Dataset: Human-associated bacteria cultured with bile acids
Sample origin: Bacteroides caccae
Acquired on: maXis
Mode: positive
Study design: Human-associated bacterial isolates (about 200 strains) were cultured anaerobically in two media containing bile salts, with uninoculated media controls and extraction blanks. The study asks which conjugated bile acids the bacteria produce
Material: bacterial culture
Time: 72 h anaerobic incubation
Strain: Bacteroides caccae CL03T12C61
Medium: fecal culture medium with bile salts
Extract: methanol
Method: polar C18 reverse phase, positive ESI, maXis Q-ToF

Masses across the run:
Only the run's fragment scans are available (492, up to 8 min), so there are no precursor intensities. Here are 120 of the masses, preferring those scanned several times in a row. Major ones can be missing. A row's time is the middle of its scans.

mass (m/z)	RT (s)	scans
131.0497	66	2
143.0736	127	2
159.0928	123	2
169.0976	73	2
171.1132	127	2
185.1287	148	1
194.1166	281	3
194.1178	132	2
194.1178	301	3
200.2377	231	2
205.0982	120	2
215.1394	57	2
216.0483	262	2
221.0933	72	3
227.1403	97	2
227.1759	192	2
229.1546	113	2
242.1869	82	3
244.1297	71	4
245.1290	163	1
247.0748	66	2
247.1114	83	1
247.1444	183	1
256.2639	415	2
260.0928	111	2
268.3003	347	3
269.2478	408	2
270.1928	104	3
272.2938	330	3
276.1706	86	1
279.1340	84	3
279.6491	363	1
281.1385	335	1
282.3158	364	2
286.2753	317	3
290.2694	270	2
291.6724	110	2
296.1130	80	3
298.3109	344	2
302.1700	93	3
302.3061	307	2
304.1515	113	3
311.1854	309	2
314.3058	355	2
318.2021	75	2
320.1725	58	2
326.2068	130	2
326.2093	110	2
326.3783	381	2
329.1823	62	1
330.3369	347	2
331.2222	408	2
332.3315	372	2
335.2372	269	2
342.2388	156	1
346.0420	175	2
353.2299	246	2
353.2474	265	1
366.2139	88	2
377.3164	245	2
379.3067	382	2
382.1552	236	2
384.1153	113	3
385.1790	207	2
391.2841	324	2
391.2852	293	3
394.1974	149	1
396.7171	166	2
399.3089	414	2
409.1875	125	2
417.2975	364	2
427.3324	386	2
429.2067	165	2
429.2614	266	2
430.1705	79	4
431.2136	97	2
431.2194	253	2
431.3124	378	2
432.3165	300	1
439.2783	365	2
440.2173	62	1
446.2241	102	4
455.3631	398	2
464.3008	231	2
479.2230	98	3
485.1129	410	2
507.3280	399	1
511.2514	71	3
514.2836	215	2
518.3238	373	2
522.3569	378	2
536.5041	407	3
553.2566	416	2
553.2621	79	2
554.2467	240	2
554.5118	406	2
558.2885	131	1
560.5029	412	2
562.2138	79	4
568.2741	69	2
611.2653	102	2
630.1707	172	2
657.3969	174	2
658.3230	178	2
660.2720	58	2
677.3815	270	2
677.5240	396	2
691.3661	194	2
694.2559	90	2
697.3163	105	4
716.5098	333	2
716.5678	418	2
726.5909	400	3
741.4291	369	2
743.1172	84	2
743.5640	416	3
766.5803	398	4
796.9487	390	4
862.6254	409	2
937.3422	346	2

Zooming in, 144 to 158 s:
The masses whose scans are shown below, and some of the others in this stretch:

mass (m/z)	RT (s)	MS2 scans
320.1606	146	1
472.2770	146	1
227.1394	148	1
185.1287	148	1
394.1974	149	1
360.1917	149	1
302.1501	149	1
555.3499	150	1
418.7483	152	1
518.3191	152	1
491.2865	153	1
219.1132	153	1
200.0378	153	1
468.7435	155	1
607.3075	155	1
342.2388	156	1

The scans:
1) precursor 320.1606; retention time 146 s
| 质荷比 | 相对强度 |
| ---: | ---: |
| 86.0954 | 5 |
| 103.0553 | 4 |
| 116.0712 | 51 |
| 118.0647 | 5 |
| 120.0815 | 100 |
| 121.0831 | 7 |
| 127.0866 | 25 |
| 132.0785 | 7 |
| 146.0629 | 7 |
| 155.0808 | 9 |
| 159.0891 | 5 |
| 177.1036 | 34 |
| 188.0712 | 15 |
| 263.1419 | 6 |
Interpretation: Fragment formulas: 120.0815 C8H10N+, 116.0712 C5H10NO2+. Likely formula C16H21N3O4 ([M+H]+, ion C16H22N3O4+). (p = 0.95).
Ranked candidates for C16H21N3O4 [M+H]+:
Gly-Phe-Pro, NCC(=O)NC(Cc1ccccc1)C(=O)N1CCCC1C(=O)O: 0.11
Gly-Pro-Phe, NCC(=O)N1CCCC1C(=O)NC(Cc1ccccc1)C(=O)O: 0.05
other: 0.84

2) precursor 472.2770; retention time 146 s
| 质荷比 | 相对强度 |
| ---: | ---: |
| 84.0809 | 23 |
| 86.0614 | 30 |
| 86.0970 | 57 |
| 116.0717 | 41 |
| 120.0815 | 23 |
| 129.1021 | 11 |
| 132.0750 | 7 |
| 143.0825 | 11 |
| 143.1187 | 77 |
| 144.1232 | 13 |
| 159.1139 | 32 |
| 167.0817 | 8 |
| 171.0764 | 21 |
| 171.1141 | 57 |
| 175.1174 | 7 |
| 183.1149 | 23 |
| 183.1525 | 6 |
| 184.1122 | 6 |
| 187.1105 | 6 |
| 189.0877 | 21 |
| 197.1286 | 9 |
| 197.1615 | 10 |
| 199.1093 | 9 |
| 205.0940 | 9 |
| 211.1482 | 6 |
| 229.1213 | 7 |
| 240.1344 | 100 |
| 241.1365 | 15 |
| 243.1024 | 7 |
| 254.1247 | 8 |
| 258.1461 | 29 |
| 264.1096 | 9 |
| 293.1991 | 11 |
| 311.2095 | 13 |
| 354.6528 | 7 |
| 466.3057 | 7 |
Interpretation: Fragment formulas: 240.1344 C11H18N3O3+, 143.1187 C7H15N2O+. Best ion formula, uncertain: C21H38N5O7+. (p = 0.55)

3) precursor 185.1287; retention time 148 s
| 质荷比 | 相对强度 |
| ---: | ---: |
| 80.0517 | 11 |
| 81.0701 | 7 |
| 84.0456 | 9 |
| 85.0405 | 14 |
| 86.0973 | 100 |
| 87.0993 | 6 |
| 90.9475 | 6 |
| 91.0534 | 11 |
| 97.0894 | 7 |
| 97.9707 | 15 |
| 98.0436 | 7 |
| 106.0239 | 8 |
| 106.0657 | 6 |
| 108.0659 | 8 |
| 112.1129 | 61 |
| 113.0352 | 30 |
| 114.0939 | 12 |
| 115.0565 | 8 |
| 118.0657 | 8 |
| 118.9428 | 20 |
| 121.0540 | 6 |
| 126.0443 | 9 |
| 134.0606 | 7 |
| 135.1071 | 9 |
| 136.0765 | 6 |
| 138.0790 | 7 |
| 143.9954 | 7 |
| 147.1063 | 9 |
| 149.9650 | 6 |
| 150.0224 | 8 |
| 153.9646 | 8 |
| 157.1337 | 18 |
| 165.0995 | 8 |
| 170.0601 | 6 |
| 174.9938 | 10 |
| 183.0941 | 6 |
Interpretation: Losses from the precursor: CO to 157.1337. Assigned product ions: 157.1337 C8H17N2O+, 118.0657 C8H8N+, 113.0352 C4H5N2O2+, 112.1129 C7H14N+, 86.0973 C5H12N+, 85.0405 C3H5N2O+. Best ion formula, uncertain: C9H17N2O2+. (p = 0.88). Likely class: Carboxylic acids and derivatives.
Ranked candidates for C9H16N2O2 [M+H]+:
3-methyl-6-(2-methylpropyl)piperazine-2,5-dione, CC(C)CC1NC(=O)C(C)NC1=O: 0.15
3-[(2S)-Butan-2-yl]-6-methylpiperazine-2,5-dione, CCC(C)C1NC(=O)C(C)NC1=O: 0.09
other: 0.76

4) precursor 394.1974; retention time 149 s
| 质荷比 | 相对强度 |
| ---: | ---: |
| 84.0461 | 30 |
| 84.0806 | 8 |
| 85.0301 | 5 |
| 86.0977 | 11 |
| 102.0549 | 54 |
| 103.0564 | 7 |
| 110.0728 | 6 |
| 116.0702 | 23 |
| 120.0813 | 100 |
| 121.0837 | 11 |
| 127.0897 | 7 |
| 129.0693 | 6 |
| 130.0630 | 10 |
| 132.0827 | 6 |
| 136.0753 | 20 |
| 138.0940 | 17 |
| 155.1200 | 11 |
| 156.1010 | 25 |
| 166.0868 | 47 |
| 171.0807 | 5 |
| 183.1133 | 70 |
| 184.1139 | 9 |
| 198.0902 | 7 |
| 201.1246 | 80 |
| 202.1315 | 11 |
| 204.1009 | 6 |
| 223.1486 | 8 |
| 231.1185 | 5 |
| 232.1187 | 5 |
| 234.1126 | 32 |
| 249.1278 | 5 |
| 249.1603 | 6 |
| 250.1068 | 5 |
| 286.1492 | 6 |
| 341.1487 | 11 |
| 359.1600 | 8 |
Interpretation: Diagnostic: 120.0813 phenylalanine immonium. Formula C19H27N3O6, ion [M+H]+. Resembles Glu-Val-Phe (CC(C)C(NC(=O)C(N)CCC(=O)O)C(=O)NC(Cc1ccccc1)C(=O)O) but not peak for peak; possibly an isomer. (Organic Polymers > Polypeptides)

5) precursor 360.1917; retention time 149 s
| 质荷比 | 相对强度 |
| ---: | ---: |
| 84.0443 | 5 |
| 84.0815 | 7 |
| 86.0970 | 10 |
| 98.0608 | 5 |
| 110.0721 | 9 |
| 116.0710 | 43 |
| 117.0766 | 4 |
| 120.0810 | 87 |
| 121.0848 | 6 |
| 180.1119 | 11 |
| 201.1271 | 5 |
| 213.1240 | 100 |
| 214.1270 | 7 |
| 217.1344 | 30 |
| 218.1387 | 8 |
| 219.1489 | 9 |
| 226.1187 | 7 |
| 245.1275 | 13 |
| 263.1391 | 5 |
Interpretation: Assigned product ions: 213.1240 C10H17N2O3+, 120.0810 C8H10N+. [M+H]+ of C19H25N3O4; probably Phe-Pro-Pro, NC(Cc1ccccc1)C(=O)N1CCCC1C(=O)N1CCCC1C(=O)O or a near isomer. (p = 0.73) Likely class: Polypeptides.

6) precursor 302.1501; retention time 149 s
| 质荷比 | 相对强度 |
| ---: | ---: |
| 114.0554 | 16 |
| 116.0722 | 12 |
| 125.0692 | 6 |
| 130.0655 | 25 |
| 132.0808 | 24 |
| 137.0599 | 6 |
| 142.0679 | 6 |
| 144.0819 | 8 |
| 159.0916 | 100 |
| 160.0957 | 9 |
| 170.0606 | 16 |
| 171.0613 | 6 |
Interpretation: Comes out with scan 1, and together they fit one molecule, C16H21N3O4, as [M+H]+ there and [M+H-H2O]+ here. Going by this scan only: [M+H]+ of C16H19N3O3; probably trp-pro, NC(Cc1c[nH]c2ccccc12)C(=O)N1CCCC1C(=O)O or a near isomer. (p = 0.82) Likely class: Carboxylic acids and derivatives.

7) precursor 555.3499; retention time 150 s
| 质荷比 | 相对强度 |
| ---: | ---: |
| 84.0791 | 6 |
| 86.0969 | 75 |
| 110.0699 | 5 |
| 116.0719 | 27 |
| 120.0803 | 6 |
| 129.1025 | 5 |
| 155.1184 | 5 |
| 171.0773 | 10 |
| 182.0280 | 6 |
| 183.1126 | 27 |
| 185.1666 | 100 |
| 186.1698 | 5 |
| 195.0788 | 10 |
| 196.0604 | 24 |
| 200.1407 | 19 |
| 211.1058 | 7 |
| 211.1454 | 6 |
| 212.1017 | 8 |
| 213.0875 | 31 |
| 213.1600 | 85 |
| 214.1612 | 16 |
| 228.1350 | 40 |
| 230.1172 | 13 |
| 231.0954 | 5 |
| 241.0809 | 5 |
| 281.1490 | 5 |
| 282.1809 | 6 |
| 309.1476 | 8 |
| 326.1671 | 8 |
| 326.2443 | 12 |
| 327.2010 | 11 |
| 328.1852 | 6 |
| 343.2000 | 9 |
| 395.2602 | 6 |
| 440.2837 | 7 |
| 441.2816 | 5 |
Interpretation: Fragments: 228.1350 C10H18N3O3+, 213.1600 C11H21N2O2+, 116.0719 C5H10NO2+, 86.0969 C5H12N+. Likely formula C26H46N6O7 ([M+H]+, ion C26H47N6O7+). (p = 0.99) Likely class: Polypeptides.

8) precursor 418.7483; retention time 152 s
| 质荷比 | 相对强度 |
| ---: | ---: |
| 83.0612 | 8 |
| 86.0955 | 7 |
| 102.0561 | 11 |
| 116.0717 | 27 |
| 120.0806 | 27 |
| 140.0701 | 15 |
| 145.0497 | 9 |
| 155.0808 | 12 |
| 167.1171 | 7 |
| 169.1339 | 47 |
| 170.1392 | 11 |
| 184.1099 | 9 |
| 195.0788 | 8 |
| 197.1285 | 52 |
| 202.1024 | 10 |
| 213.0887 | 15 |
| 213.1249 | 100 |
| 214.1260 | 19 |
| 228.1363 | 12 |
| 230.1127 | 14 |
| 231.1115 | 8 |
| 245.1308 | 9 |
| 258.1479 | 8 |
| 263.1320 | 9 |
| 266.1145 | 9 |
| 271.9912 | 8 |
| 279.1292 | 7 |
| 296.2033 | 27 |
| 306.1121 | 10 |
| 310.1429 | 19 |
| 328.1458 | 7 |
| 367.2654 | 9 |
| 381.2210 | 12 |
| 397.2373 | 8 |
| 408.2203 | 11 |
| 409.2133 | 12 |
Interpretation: Low-mass fragments fit 120.0806 C8H10N+, 116.0717 C5H10NO2+, 102.0561 C4H8NO2+, 83.0612 C4H7N2+. Possible markers: 120.0806 (phenylalanine immonium).

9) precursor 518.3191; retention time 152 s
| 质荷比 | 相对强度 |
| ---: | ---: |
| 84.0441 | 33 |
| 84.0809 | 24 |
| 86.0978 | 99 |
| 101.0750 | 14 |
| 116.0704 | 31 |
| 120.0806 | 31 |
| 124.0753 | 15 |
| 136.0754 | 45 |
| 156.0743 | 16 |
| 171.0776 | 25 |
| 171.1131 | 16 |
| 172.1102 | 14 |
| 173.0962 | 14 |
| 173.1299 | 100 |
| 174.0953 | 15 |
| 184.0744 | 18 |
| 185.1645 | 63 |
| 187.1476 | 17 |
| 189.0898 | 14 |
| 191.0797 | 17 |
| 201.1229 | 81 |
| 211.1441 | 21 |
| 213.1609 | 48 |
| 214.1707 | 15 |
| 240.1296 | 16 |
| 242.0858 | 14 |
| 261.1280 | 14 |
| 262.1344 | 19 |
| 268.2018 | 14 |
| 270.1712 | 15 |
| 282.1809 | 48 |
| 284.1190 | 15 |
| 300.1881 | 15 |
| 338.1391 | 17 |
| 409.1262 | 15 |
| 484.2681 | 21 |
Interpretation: Likely formula C23H43N5O8 ([M+H]+, ion C23H44N5O8+). This scan alone may not settle the call. (p = 0.75)

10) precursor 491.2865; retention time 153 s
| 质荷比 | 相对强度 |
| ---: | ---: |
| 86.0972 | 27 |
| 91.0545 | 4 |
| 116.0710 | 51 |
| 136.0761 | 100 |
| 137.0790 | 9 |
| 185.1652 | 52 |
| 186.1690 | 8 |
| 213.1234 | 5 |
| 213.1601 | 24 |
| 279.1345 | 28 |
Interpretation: Fragment formulas: 279.1345 C14H19N2O4+, 185.1652 C10H21N2O+, 136.0761 C8H10NO+, 116.0710 C5H10NO2+. Likely formula C25H38N4O6 ([M+H]+, ion C25H39N4O6+). (p = 1.00). Likely class: Polypeptides.
Ranked candidates for C25H38N4O6 [M+H]+:
CC(C)CC(N)C(=O)NC(C(=O)NC(Cc1ccc(O)cc1)C(=O)N1CCCC1C(=O)O)C(C)C (in silico): 0.08
CCC(C)C(N)C(=O)NC(C(=O)NC(Cc1ccc(O)cc1)C(=O)N1CCCC1C(=O)O)C(C)C (in silico): 0.03
other: 0.89

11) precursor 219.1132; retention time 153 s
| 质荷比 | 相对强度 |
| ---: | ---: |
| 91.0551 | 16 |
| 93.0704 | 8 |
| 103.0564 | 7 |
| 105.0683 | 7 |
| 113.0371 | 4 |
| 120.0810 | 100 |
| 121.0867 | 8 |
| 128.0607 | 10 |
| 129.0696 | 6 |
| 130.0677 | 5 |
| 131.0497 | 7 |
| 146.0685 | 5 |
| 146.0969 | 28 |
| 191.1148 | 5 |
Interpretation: Likely formula C12H14N2O2 ([M+H]+, ion C12H15N2O2+). (p = 0.92). Likely class: Carboxylic acids and derivatives. This scan alone may not settle the call.
Ranked candidates for C12H14N2O2 [M+H]+:
Cyclo(L-Phe-Ala), CC1NC(=O)C(Cc2ccccc2)NC1=O: 0.47
other: 0.53

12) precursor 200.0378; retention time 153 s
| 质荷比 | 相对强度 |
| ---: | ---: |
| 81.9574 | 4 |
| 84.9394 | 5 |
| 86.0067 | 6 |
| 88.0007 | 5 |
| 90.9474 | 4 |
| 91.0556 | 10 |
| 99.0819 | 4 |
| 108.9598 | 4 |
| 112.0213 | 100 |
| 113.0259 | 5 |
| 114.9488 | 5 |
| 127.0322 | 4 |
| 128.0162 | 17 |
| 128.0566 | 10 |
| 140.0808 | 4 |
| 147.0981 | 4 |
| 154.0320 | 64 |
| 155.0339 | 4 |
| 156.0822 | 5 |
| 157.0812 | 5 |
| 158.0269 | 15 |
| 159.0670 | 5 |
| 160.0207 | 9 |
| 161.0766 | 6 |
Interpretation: Losses from the precursor: C2H2O to 158.0269, CH2O2 to 154.0320. Likely formula C8H9NO3S ([M+H]+, ion C8H10NO3S+). This scan alone may not settle the call. (p = 0.90)

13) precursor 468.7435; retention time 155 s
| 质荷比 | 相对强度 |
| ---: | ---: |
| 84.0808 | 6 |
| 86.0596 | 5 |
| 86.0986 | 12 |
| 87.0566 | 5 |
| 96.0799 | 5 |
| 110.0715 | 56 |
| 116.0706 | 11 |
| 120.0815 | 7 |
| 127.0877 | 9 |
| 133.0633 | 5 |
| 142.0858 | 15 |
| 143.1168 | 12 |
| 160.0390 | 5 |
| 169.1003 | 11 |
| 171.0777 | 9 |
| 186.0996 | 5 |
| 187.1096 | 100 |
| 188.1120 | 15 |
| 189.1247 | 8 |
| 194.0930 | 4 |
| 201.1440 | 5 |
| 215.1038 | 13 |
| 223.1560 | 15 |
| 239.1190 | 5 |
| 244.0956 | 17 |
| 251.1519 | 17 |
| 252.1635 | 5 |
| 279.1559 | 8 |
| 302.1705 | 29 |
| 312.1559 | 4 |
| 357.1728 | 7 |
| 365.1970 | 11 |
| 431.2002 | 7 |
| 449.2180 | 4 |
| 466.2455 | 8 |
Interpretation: Low-mass fragments fit 127.0877 C6H11N2O+, 120.0815 C8H10N+, 116.0706 C5H10NO2+, 86.0596 C4H8NO+, 84.0808 C5H10N+.

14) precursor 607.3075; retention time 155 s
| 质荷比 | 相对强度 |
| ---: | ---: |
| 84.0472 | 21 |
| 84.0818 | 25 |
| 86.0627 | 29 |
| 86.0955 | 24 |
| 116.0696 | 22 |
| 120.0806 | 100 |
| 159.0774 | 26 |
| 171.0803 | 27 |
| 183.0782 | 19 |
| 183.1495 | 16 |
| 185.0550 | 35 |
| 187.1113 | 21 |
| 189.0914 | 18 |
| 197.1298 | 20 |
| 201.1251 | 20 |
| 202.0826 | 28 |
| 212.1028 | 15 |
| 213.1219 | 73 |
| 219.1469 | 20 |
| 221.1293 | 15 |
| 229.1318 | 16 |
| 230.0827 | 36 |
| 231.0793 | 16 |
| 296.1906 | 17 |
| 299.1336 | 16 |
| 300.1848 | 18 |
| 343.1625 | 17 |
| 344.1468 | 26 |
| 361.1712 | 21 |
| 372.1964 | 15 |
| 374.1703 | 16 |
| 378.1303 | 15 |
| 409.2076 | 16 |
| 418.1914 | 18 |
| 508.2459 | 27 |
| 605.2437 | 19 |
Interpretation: Low-mass fragments fit 120.0806 C8H10N+, 84.0818 C5H10N+. Possible markers: 120.0806 (phenylalanine immonium), 84.0818 (lysine or pipecolate immonium).

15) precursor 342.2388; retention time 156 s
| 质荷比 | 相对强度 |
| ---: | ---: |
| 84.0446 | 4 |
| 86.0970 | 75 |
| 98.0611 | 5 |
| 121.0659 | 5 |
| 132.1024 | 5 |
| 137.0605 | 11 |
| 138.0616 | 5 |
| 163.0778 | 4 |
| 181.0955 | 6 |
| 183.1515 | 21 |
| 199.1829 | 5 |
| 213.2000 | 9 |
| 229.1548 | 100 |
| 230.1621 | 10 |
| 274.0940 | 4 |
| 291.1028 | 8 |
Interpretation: Assigned ions: 229.1548 C11H21N2O3+, 137.0605 C8H9O2+, 98.0611 C5H8NO+, 86.0970 C5H12N+. Likely formula C17H31N3O4 ([M+H]+, ion C17H32N3O4+). (p = 0.89). Likely class: Carboxylic acids and derivatives.
Ranked candidates for C17H31N3O4 [M+H]+:
Ile-Ile-Pro, CCC(C)C(N)C(=O)NC(C(=O)N1CCCC1C(=O)O)C(C)CC: 0.15
diprotin A, CCC(C)C(N)C(=O)N1CCCC1C(=O)NC(C(=O)O)C(C)CC: 0.09
Ile-Leu-Pro, CCC(C)C(N)C(=O)NC(CC(C)C)C(=O)N1CCCC1C(=O)O: 0.05
Leu-Leu-Pro, CC(C)CC(N)C(=O)NC(CC(C)C)C(=O)N1CCCC1C(=O)O: 0.05
other: 0.66

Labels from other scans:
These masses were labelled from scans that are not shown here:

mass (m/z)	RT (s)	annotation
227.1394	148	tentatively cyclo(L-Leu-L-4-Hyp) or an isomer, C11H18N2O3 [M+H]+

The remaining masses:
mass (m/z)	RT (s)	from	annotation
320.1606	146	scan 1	probably C16H21N3O4 [M+H]+
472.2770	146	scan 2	tentatively C21H38N5O7+
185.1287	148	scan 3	tentatively C9H17N2O2+
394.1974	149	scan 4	tentatively Glu-Val-Phe or an isomer, C19H27N3O6 [M+H]+
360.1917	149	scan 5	likely Phe-Pro-Pro or an isomer, C19H25N3O4 [M+H]+
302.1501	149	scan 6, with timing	likely trp-pro or an isomer, C16H19N3O3 [M+H]+, though it may just be [M+H-H2O]+ of the molecule that gives 320.1606 (C16H21N3O4)
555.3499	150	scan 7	probably C26H46N6O7 [M+H]+
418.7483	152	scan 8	unassigned
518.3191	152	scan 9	probably C23H43N5O8 [M+H]+
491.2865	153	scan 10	probably C25H38N4O6 [M+H]+
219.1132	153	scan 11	probably C12H14N2O2 [M+H]+
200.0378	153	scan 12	probably C8H9NO3S [M+H]+
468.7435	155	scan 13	unassigned
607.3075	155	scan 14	unassigned
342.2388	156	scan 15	probably C17H31N3O4 [M+H]+